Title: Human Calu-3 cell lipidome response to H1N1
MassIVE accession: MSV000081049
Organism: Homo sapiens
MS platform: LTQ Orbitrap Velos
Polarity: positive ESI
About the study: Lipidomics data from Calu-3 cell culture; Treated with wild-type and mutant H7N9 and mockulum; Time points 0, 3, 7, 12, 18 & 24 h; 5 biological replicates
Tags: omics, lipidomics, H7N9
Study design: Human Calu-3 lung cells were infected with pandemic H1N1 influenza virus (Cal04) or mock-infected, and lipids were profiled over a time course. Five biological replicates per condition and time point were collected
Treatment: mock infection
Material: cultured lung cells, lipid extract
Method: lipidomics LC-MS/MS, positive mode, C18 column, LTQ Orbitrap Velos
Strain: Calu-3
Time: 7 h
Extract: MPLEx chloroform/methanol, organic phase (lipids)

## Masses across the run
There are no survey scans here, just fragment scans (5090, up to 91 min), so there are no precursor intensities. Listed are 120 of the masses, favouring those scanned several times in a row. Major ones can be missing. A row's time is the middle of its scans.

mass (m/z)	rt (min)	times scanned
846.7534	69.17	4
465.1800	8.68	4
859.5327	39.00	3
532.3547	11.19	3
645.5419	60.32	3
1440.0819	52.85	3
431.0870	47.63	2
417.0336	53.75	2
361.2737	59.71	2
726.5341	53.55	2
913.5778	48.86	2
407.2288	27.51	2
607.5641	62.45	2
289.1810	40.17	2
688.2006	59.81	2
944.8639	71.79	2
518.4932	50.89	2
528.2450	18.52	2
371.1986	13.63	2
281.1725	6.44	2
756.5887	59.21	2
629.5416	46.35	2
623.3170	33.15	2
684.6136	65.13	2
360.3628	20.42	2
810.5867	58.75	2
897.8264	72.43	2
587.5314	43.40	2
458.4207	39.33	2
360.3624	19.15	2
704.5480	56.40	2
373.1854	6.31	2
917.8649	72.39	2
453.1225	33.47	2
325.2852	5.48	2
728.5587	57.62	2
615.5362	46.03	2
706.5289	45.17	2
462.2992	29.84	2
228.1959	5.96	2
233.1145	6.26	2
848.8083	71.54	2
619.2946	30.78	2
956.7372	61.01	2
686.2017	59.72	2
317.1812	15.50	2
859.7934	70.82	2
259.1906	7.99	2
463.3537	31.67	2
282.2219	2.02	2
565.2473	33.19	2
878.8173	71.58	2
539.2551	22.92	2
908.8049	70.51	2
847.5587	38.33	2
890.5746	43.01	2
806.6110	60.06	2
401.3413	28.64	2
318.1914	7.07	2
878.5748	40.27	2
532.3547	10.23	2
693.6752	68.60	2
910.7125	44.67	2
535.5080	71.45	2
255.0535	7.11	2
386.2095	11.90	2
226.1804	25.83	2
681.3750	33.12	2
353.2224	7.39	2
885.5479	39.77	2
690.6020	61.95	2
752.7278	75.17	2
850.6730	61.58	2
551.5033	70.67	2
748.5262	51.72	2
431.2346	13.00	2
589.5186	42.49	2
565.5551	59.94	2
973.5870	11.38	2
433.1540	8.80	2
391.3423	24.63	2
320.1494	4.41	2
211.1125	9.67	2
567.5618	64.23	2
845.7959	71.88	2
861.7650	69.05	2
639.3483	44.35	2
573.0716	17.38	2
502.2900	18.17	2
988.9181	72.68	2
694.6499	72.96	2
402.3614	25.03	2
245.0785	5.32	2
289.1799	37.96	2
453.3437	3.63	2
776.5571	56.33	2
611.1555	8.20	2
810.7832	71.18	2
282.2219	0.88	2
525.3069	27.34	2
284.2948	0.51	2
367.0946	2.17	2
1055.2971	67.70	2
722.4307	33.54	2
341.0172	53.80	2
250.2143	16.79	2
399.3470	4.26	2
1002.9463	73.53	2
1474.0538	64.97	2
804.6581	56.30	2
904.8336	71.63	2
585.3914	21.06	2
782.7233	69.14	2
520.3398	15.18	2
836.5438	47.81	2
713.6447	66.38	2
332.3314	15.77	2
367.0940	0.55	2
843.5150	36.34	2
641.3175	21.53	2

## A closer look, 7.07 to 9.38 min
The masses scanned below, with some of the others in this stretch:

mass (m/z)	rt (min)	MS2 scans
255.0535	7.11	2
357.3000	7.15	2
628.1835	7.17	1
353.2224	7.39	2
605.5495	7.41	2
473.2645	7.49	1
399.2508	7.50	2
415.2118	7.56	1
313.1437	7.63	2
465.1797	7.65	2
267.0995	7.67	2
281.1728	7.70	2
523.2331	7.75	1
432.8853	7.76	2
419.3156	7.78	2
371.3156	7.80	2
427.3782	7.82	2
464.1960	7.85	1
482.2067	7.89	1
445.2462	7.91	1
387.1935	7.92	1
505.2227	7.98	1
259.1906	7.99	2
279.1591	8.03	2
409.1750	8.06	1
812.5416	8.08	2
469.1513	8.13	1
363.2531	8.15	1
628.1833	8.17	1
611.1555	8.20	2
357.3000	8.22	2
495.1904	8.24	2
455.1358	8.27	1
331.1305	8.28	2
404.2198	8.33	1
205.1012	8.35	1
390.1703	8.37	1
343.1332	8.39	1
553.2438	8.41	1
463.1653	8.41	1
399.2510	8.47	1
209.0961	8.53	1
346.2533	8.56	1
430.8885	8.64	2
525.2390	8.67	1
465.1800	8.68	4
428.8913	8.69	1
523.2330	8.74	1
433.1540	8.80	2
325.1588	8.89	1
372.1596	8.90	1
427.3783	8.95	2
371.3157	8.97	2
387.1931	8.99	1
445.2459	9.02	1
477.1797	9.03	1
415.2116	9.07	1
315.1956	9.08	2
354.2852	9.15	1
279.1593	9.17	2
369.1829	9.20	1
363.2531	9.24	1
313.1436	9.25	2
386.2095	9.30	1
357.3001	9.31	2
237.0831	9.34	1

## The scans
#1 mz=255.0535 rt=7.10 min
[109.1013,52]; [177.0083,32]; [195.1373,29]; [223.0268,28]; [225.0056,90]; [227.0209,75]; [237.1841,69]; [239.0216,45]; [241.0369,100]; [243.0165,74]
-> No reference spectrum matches. Tentative formulas, best first: C8H15O7S+ 0.27. Precursor loses C2H4 to 227.0209, CH4O to 223.0268.

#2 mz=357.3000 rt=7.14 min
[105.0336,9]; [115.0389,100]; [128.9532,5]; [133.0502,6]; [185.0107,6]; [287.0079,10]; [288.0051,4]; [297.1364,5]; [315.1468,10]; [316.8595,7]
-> Tentative composition C21H41O4+. A better scan would help confirm this.
Peaks: m/z 105.0336 C7H5O+; m/z 115.0389 C5H7O3+; m/z 133.0502 C5H9O4+

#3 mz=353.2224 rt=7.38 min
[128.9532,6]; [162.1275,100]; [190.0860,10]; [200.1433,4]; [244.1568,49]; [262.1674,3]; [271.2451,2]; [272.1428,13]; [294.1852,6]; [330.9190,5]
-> Ion formula C22H29N2O2+; adduct and structure open. Class: Oxazinanes.
Peaks: m/z 162.1275 C11H16N+; m/z 190.0860 C11H12NO2+; m/z 200.1433 C14H18N+; m/z 244.1568 C15H20N2O+•; m/z 272.1428 C20H18N+; m/z 294.1852 C20H24NO+ (loss of C2H5NO)

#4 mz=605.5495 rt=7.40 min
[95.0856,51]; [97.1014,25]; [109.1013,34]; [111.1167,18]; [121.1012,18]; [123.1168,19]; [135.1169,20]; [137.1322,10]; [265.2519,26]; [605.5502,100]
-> C39H73O4+; most likely C39H74O5 as [M+H-H2O]+. No structure assigned. Class: Glycerolipids.
Peaks: m/z 95.0856 C7H11+; m/z 97.1014 C7H13+; m/z 109.1013 C8H13+; m/z 111.1167 C8H15+; m/z 121.1012 C9H13+; m/z 123.1168 C9H15+; m/z 135.1169 C10H15+; m/z 137.1322 C10H17+; m/z 265.2519 C18H33O+; m/z 605.5502 C39H73O4+ precursor

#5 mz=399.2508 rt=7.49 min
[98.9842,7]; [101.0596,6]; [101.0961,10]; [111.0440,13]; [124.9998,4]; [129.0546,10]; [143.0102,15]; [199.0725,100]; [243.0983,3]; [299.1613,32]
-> [M+H]+ of C18H39O7P. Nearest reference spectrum Tri(butoxyethyl)phosphate, CCCCOCCOP(=O)(OCCOCCCC)OCCOCCCC; the fit is partial, so an isomer is as likely. Class: Organic acids and derivatives / Organic phosphoric acids and derivatives.
Peaks: m/z 98.9842 H4O4P+; m/z 101.0961 C6H13O+; m/z 124.9998 C2H6O4P+; m/z 143.0102 C2H8O5P+; m/z 199.0725 C6H16O5P+; m/z 243.0983 C8H20O6P+; m/z 299.1613 C12H28O6P+

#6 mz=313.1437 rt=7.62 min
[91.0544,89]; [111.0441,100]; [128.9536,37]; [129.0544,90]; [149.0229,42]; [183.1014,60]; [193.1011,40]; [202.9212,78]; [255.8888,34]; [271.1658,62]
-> C19H21O4+; most likely C19H20O4 as [M+H]+. No structure assigned.
Peaks: m/z 91.0544 C7H7+; m/z 111.0441 C6H7O2+; m/z 129.0544 C6H9O3+; m/z 149.0229 C8H5O3+; m/z 183.1014 C10H15O3+; m/z 193.1011 C15H13+

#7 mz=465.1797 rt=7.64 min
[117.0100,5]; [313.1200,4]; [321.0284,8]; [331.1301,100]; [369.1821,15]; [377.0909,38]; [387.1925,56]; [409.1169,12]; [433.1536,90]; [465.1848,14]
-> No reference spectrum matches. Tentative formulas, best first: C20H35O8P2+ 0.59. If right, neutral C20H34O8P2, [M+H]+. Under C20H35O8P2+: fragments: 433.1536 C19H31O7P2+, 409.1169 C16H27O8P2+, 377.0909 C15H23O7P2+, 369.1821 C19H30O5P+, 321.0284 C11H15O7P2+, 313.1200 C15H22O5P+. Precursor loses CH4O to 433.1536, C4H8 to 409.1169.

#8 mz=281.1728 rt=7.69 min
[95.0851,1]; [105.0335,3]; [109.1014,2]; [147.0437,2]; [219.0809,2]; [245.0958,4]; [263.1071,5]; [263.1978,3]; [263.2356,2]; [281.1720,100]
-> Tentative composition C14H26NaO4+. This spectrum alone may not be enough to confirm it.

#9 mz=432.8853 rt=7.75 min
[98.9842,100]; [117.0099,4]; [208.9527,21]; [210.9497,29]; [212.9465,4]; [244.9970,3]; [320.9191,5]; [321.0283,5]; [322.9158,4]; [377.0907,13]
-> Reads as inorganic or metal-containing ion.

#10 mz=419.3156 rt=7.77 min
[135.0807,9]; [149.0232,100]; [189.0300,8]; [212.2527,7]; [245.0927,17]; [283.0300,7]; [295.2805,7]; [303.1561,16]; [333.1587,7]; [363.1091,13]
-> Tentative composition C26H43O4+. Class: Benzene and substituted derivatives.
Peaks: m/z 135.0807 C9H11O+; m/z 149.0232 C8H5O3+

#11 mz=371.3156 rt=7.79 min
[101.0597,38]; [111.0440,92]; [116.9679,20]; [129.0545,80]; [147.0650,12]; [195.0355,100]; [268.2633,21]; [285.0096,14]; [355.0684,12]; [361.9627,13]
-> Ion formula C22H43O4+; adduct and structure open. Class: Fatty Acyls.
Peaks: m/z 101.0597 C5H9O2+; m/z 111.0440 C6H7O2+; m/z 129.0545 C6H9O3+; m/z 147.0650 C6H11O4+

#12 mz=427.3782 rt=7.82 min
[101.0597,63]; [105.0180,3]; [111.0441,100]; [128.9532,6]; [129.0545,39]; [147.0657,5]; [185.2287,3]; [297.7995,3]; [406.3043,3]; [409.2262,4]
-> C26H51O4+; most likely C26H50O4 as [M+H]+. No structure assigned. Class: Fatty Acyls.
Peaks: m/z 101.0597 C5H9O2+; m/z 111.0441 C6H7O2+; m/z 129.0545 C6H9O3+; m/z 147.0657 C6H11O4+
Possible structures for C26H50O4 [M+H]+ (probability): bis(8-methylnonyl) hexanedioate, CC(C)CCCCCCCOC(=O)CCCCC(=O)OCCCCCCCC(C)C: 21%; didecyl hexanedioate, CCCCCCCCCCOC(=O)CCCCC(=O)OCCCCCCCCCC: 8%; bis(5-methyl-2-propan-2-ylhexyl) hexanedioate, CC(C)CCC(COC(=O)CCCCC(=O)OCC(CCC(C)C)C(C)C)C(C)C: 3%; none of these: 68%

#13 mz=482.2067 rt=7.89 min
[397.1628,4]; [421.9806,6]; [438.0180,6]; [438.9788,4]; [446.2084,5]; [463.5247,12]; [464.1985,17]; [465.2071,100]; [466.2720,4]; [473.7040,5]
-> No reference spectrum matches. Tentative formulas, best first: C29H28N3O4+ 0.49.

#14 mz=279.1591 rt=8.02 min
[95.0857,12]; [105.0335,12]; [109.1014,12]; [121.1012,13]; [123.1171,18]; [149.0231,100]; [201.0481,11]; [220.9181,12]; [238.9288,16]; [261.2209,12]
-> C16H23O4+; most likely C16H22O4 as [M+H]+. No structure assigned. Class: Benzene and substituted derivatives.
Peaks: m/z 95.0857 C7H11+; m/z 105.0335 C7H5O+; m/z 109.1014 C8H13+; m/z 121.1012 C9H13+; m/z 123.1171 C9H15+; m/z 149.0231 C8H5O3+
Possible structures for C16H22O4 [M+H]+ (probability): Dibutyl phthalate, CCCCOC(=O)c1ccccc1C(=O)OCCCC: 9%; Octyl hydrogen phthalate, CCCCCCCCOC(=O)c1ccccc1C(=O)O: 4%; none of these: 87%

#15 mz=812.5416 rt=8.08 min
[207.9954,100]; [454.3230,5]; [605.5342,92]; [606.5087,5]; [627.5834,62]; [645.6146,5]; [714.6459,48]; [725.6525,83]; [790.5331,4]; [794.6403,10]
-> Tentatively the lipid PS 36:1 (C42H80NO10P, [M+Na]+).
Peaks: m/z 605.5342 C35H73O7+; m/z 627.5834 C39H80O3P+

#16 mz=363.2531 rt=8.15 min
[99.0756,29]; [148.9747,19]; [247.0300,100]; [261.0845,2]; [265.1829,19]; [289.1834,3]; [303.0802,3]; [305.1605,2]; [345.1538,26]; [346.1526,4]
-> Tentative composition C22H35O4+. Some main peaks are unassigned, so the spectrum may be mixed.

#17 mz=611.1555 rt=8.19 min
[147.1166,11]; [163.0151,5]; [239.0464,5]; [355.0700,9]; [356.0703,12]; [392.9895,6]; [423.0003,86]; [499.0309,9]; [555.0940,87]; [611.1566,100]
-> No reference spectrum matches. Formula: undetermined. Precursor loses C4H8 to 555.0940. By mass alone: 147.1166 C11H15+.

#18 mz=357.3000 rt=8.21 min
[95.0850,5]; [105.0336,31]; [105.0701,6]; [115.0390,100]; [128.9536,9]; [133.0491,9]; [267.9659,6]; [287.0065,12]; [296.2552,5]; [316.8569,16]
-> C21H41O4+; most likely C21H40O4 as [M+H]+. No structure assigned. Class: Fatty Acyls. A better scan would help confirm this.
Peaks: m/z 95.0850 C7H11+; m/z 105.0336 C7H5O+; m/z 105.0701 C8H9+; m/z 115.0390 C5H7O3+; m/z 133.0491 C5H9O4+

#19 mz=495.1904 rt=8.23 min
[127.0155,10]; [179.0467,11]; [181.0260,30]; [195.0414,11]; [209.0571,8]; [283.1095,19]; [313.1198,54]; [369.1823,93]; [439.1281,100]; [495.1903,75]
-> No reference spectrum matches. Tentative formulas, best first: C21H37O9P2+ 0.76. If right, neutral C21H36O9P2, [M+H]+. Under C21H37O9P2+: assigned product ions: 439.1281 C17H29O9P2+, 369.1823 C19H30O5P+, 313.1198 C15H22O5P+, 283.1095 C14H20O4P+, 209.0571 C7H14O5P+, 195.0414 C6H12O5P+, 181.0260 C5H10O5P+, 179.0467 C6H12O4P+, 127.0155 C2H8O4P+. Precursor loses C4H8 to 439.1281.

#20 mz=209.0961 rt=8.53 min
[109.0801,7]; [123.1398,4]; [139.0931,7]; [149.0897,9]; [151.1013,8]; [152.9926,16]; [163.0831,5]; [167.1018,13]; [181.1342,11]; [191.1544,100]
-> Ion formula C15H13O+; adduct and structure open. A better scan would help confirm this. Some main peaks are unassigned, so the spectrum may be mixed.

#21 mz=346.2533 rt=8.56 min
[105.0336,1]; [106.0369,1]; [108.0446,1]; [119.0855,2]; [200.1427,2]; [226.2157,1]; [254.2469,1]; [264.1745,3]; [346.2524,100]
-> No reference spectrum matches. Tentative formulas, best first: C25H32N+ 0.60. Under C25H32N+: fragment formulas: 264.1745 C19H22N+, 200.1427 C14H18N+, 119.0855 C9H11+.

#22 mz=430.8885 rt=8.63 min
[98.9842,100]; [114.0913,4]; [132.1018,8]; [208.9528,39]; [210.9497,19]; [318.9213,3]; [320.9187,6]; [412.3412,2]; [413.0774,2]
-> Reads as inorganic or metal-containing ion.

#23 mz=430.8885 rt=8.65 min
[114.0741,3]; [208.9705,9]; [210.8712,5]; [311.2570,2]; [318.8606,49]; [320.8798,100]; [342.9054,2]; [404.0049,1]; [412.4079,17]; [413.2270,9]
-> Reads as inorganic or metal-containing ion. A better scan would help confirm this.

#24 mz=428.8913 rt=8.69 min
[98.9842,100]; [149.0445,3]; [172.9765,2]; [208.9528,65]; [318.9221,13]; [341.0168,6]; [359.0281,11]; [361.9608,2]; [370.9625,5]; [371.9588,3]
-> Ion formula C9H16Cl6O4P+; adduct and structure open.

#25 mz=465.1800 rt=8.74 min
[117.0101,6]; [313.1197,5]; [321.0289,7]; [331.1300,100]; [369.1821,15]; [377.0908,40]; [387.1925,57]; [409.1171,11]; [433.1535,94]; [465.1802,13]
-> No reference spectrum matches. Tentative formulas, best first: C20H35O8P2+ 0.59. If right, neutral C20H34O8P2, [M+H]+. Under C20H35O8P2+: peaks explained: 433.1535 C19H31O7P2+, 409.1171 C16H27O8P2+, 377.0908 C15H23O7P2+, 369.1821 C19H30O5P+, 321.0289 C11H15O7P2+, 313.1197 C15H22O5P+. Precursor loses CH4O to 433.1535, C4H8 to 409.1171.

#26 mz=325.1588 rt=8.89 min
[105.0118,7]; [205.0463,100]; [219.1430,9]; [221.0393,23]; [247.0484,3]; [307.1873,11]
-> Ion formula C24H21O+; adduct and structure open. A better scan would help confirm this. Some main peaks are unassigned, so the spectrum may be mixed.

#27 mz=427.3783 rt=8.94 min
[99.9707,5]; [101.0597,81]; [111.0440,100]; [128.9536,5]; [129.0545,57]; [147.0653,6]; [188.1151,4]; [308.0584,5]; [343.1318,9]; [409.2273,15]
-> C26H51O4+; most likely C26H50O4 as [M+H]+. No structure assigned. Class: Fatty Acyls.
Peaks: m/z 101.0597 C5H9O2+; m/z 111.0440 C6H7O2+; m/z 129.0545 C6H9O3+; m/z 147.0653 C6H11O4+
Possible structures for C26H50O4 [M+H]+ (probability): bis(8-methylnonyl) hexanedioate, CC(C)CCCCCCCOC(=O)CCCCC(=O)OCCCCCCCC(C)C: 21%; didecyl hexanedioate, CCCCCCCCCCOC(=O)CCCCC(=O)OCCCCCCCCCC: 8%; bis(5-methyl-2-propan-2-ylhexyl) hexanedioate, CC(C)CCC(COC(=O)CCCCC(=O)OCC(CCC(C)C)C(C)C)C(C)C: 3%; none of these: 68%

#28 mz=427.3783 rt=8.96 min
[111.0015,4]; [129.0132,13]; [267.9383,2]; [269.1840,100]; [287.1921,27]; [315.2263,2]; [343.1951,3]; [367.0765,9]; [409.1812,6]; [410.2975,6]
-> Ion formula C26H51O4+; adduct and structure open. A better scan would help confirm this. Some main peaks are unassigned, so the spectrum may be mixed.

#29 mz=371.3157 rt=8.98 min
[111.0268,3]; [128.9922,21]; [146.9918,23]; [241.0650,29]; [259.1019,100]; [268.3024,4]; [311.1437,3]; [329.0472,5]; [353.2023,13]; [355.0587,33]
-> Ion formula C22H43O4+; adduct and structure open. A better scan would help confirm this. Some main peaks are unassigned, so the spectrum may be mixed.

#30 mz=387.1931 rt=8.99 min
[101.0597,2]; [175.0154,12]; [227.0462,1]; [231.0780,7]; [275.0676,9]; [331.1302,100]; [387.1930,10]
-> Tentative composition C21H27N2O5+. A better scan would help confirm this.
Peaks: m/z 275.0676 C13H11N2O5+; m/z 331.1302 C17H19N2O5+ (loss of C4H8); m/z 387.1930 C21H27N2O5+ precursor

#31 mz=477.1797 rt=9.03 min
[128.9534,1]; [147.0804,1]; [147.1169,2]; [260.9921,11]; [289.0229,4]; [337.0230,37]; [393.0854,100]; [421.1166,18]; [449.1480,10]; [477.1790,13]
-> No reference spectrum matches. Tentative formulas, best first: C21H33O10S+ 0.75. If right, neutral C21H32O10S, [M+H]+. Under C21H33O10S+: assigned product ions: 449.1480 C19H29O10S+, 421.1166 C17H25O10S+, 393.0854 C15H21O10S+, 337.0230 C11H13O10S+, 260.9921 C5H9O10S+. Precursor loses C4H8 to 421.1166.

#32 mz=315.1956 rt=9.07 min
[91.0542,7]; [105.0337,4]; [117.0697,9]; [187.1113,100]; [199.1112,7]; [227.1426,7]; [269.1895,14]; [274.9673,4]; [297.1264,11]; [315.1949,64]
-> [M+H]+ of C20H26O3. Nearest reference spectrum 1,4a-dimethyl-9-oxo-7-propan-2-yl-3,4,10,10a-tetrahydro-2H-phenanthrene-1-carboxylic acid, CC(C)c1ccc2c(c1)C(=O)CC1C(C)(C(=O)O)CCCC21C; the fit is partial, so an isomer is as likely. (Lipids and lipid-like molecules > Prenol lipids).
Peaks: m/z 187.1113 C13H15O+; m/z 199.1112 C14H15O+; m/z 227.1426 C16H19O+ (loss of C4H8O2); m/z 269.1895 C19H25O+ (loss of CH2O2); m/z 315.1949 C20H27O3+ precursor

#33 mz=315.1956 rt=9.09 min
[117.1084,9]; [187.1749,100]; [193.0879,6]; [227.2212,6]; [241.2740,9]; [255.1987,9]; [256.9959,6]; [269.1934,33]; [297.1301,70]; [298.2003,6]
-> Ion formula C20H27O3+; adduct and structure open. A better scan would help confirm this. Some main peaks are unassigned, so the spectrum may be mixed.

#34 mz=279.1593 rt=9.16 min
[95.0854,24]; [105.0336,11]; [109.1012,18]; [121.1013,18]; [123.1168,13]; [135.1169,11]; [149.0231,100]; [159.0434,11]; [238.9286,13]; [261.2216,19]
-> C16H23O4+; most likely C16H22O4 as [M+H]+. No structure assigned. Class: Benzene and substituted derivatives.
Peaks: m/z 95.0854 C7H11+; m/z 105.0336 C7H5O+; m/z 109.1012 C8H13+; m/z 121.1013 C9H13+; m/z 123.1168 C9H15+; m/z 135.1169 C10H15+; m/z 149.0231 C8H5O3+

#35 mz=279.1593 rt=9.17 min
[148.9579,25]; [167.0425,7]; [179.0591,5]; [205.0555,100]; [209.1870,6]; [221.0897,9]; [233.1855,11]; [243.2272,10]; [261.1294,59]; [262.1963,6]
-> Ion formula C16H23O4+; adduct and structure open. A better scan would help confirm this. Some main peaks are unassigned, so the spectrum may be mixed.

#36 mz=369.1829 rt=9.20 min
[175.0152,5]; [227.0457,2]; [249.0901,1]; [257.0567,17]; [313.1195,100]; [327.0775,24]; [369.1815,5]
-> Tentative composition C21H25N2O4+.
Peaks: m/z 257.0567 C13H9N2O4+; m/z 313.1195 C17H17N2O4+ (loss of C4H8); m/z 369.1815 C21H25N2O4+ precursor

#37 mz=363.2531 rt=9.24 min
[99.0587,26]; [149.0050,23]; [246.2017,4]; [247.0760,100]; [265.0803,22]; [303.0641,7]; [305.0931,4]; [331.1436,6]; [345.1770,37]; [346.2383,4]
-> Ion formula C22H35O4+; adduct and structure open. A better scan would help confirm this. Some main peaks are unassigned, so the spectrum may be mixed.

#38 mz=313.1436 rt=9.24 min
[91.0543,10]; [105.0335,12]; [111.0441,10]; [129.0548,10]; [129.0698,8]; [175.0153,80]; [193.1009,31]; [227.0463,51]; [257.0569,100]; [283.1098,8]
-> Tentative composition C19H21O4+.

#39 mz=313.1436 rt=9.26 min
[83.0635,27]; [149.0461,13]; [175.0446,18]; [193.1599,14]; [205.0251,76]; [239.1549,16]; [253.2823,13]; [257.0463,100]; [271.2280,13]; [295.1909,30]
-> Tentative composition C19H21O4+. A better scan would help confirm this. Some main peaks are unassigned, so the spectrum may be mixed.

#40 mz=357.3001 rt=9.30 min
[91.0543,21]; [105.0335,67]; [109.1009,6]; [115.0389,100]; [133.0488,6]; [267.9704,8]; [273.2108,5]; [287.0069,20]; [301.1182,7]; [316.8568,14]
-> C21H41O4+; most likely C21H40O4 as [M+H]+. No structure assigned. Class: Fatty Acyls.
Peaks: m/z 91.0543 C7H7+; m/z 105.0335 C7H5O+; m/z 109.1009 C8H13+; m/z 115.0389 C5H7O3+; m/z 133.0488 C5H9O4+

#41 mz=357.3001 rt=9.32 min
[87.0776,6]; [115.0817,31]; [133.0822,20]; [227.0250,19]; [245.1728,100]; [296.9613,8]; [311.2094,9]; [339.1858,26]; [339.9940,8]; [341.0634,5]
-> Tentative composition C21H41O4+. A better scan would help confirm this.

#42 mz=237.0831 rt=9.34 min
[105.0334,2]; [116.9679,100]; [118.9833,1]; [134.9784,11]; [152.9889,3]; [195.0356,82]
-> Reads as inorganic or metal-containing ion.

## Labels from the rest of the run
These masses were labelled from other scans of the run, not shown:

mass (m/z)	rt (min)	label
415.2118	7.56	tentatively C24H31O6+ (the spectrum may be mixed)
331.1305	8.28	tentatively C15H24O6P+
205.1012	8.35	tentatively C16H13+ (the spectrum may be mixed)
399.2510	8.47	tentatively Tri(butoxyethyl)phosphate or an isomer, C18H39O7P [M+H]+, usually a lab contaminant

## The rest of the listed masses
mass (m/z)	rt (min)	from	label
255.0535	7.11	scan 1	unknown
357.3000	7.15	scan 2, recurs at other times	tentatively C21H41O4+ (perhaps background, or a peak's tail)
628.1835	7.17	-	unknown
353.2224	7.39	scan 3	C22H29N2O2+
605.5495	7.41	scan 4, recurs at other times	probably C39H74O5 [M+H-H2O]+ (perhaps background, or a peak's tail)
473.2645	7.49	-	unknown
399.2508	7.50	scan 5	tentatively Tri(butoxyethyl)phosphate or an isomer, C18H39O7P [M+H]+, usually a lab contaminant
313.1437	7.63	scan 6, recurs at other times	probably C19H20O4 [M+H]+ (perhaps background, or a peak's tail)
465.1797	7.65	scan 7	unknown
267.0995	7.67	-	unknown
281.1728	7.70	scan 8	tentatively C14H26NaO4+
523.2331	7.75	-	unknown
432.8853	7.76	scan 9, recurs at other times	probably an inorganic or metal-containing ion (perhaps background, or a peak's tail)
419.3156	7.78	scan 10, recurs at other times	tentatively C26H43O4+ (perhaps background, or a peak's tail)
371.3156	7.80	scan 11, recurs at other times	C22H43O4+ (perhaps background, or a peak's tail)
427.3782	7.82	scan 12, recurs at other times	probably C26H50O4 [M+H]+ (perhaps background, or a peak's tail)
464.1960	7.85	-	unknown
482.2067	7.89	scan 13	unknown
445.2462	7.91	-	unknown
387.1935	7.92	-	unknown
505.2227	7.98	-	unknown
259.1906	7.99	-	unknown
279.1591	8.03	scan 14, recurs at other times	probably C16H22O4 [M+H]+ (perhaps background, or a peak's tail)
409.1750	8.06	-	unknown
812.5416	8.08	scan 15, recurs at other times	tentatively PS 36:1, C42H80NO10P [M+Na]+ (perhaps background, or a peak's tail)
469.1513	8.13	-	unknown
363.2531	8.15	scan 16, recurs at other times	tentatively C22H35O4+ (the spectrum may be mixed) (perhaps background, or a peak's tail)
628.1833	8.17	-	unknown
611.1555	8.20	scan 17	unknown
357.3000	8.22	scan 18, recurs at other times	probably C21H40O4 [M+H]+ (perhaps background, or a peak's tail)
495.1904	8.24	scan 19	unknown
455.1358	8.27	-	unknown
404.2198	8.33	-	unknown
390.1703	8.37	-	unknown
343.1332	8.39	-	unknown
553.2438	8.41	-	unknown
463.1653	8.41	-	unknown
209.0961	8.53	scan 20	probably C15H13O+ (the spectrum may be mixed)
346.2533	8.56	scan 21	unknown
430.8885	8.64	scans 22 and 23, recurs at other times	probably an inorganic or metal-containing ion (perhaps background, or a peak's tail)
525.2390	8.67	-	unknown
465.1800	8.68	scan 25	unknown
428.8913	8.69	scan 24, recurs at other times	probably C9H16Cl6O4P+ (perhaps background, or a peak's tail)
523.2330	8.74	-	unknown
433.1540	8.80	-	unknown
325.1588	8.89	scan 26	probably C24H21O+ (the spectrum may be mixed)
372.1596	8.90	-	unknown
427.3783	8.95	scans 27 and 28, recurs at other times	probably C26H50O4 [M+H]+ (perhaps background, or a peak's tail)
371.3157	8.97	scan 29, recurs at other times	probably C22H43O4+ (the spectrum may be mixed) (perhaps background, or a peak's tail)
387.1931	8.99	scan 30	tentatively C21H27N2O5+
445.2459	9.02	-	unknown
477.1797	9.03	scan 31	unknown
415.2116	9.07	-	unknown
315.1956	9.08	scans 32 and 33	tentatively 1,4a-dimethyl-9-oxo-7-propan-2-yl-3,4,10,10a-tetrahydro-2H-phenanthrene-1-carboxylic acid or an isomer, C20H26O3 [M+H]+
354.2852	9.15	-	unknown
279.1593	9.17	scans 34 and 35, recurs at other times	probably C16H22O4 [M+H]+ (perhaps background, or a peak's tail)
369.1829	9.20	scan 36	tentatively C21H25N2O4+
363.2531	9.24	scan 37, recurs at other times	probably C22H35O4+ (the spectrum may be mixed) (perhaps background, or a peak's tail)
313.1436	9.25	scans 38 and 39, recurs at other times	tentatively C19H21O4+ (perhaps background, or a peak's tail)
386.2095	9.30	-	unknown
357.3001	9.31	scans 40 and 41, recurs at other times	probably C21H40O4 [M+H]+ (perhaps background, or a peak's tail)
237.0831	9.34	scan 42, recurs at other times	probably an inorganic or metal-containing ion (perhaps background, or a peak's tail)